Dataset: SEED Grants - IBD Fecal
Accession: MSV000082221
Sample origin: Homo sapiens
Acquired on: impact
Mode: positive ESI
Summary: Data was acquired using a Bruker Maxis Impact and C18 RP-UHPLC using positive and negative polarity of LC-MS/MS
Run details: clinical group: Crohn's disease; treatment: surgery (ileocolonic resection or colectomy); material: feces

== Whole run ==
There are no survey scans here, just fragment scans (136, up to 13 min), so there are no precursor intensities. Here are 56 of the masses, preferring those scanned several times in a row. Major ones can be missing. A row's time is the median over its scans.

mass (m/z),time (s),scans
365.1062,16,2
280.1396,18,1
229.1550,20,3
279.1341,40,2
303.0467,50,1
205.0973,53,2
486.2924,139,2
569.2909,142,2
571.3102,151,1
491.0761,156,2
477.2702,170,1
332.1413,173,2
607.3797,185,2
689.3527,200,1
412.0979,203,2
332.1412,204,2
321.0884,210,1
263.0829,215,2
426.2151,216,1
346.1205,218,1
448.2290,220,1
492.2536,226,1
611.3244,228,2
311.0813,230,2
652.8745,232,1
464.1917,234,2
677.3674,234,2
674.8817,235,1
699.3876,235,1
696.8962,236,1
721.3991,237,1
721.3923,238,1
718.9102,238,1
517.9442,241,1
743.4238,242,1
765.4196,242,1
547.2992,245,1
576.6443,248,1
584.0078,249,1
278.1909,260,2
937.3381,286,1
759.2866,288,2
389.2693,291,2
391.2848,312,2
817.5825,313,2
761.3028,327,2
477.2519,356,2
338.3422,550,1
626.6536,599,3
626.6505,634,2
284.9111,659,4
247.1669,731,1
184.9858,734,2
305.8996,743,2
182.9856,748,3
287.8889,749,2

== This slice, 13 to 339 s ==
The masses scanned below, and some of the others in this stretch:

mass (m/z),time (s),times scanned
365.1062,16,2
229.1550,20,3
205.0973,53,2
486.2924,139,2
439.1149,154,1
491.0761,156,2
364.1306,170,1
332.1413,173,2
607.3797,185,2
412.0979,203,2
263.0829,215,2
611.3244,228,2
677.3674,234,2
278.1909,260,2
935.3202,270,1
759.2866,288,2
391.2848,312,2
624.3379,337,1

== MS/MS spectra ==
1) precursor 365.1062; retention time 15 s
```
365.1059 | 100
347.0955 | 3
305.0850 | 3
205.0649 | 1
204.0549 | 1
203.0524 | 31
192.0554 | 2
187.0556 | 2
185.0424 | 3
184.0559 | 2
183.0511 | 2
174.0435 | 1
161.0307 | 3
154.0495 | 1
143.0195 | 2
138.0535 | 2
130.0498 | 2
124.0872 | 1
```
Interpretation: Precursor loses H2O to 347.0955, C6H10O5 to 203.0524. Likely formula C12H22O11 ([M+Na]+, ion C12H22NaO11+). (p = 0.87) Class: Organooxygen compounds.

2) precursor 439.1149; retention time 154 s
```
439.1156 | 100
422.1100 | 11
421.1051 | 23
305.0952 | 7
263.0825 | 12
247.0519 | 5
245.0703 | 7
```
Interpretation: Precursor loses H2O to 421.1051, C6H8O6 to 263.0825.

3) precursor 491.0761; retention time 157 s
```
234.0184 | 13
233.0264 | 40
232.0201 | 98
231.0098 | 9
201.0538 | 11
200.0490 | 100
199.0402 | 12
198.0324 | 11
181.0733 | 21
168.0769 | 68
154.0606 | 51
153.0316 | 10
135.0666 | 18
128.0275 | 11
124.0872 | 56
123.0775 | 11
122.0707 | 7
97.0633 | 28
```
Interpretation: Low-mass fragments fit 168.0769 C7H10N3O2+, 135.0666 C6H7N4+, 124.0872 C6H10N3+.

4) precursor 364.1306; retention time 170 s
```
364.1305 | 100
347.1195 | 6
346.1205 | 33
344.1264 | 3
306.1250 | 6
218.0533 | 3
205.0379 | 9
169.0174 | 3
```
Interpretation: Precursor loses H2O to 346.1205. Likely formula C17H18FN3O5 ([M+H]+, ion C17H19FN3O5+). (p = 0.93) Class: Quinolines and derivatives. This scan alone may not settle the call.

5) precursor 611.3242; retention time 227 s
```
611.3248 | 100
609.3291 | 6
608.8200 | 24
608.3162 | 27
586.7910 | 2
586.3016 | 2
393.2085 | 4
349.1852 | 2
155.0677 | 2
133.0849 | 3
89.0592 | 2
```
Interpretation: Ion formula probably C33H45N4O7+. The selected precursor is its M+2 isotope peak.

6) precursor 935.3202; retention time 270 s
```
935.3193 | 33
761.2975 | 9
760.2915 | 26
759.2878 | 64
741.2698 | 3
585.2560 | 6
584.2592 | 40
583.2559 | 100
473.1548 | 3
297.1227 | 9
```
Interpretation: Precursor loses C6H8O6 to 759.2878. Ion formula probably C45H51N4O18+. (p = 0.54)

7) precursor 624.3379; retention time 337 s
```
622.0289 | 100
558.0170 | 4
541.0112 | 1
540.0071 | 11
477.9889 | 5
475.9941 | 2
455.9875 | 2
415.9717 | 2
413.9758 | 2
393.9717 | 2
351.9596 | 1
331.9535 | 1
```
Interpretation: Ion formula probably C32H50NO11+. This spectrum alone may not be enough to confirm it. Much of the strong signal is not assigned to this ion.

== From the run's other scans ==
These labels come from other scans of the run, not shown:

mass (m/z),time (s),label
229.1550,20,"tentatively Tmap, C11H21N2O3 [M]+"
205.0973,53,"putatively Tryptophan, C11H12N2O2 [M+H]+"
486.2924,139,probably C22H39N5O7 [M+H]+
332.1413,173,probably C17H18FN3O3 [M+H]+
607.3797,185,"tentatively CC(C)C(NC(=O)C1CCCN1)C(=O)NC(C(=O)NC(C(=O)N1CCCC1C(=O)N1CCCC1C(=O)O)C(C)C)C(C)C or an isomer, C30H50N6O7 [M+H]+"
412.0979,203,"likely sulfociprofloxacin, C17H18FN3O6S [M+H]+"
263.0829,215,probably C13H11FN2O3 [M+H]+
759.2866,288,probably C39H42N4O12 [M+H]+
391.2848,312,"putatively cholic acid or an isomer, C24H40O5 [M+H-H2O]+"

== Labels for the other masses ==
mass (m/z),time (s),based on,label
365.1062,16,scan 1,probably C12H22O11 [M+Na]+
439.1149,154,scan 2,unlabelled
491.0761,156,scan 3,unlabelled
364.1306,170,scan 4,probably C17H18FN3O5 [M+H]+
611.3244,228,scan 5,"perhaps an isotope peak of C33H45N4O7+, in a PEG-type series, so probably a contaminant"
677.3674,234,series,"probably an ethoxylated polymer, in a series 44.026 Da apart in neutral mass"
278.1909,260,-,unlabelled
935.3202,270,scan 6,tentatively C45H51N4O18+
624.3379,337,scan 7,tentatively C32H50NO11+ (the spectrum may be mixed)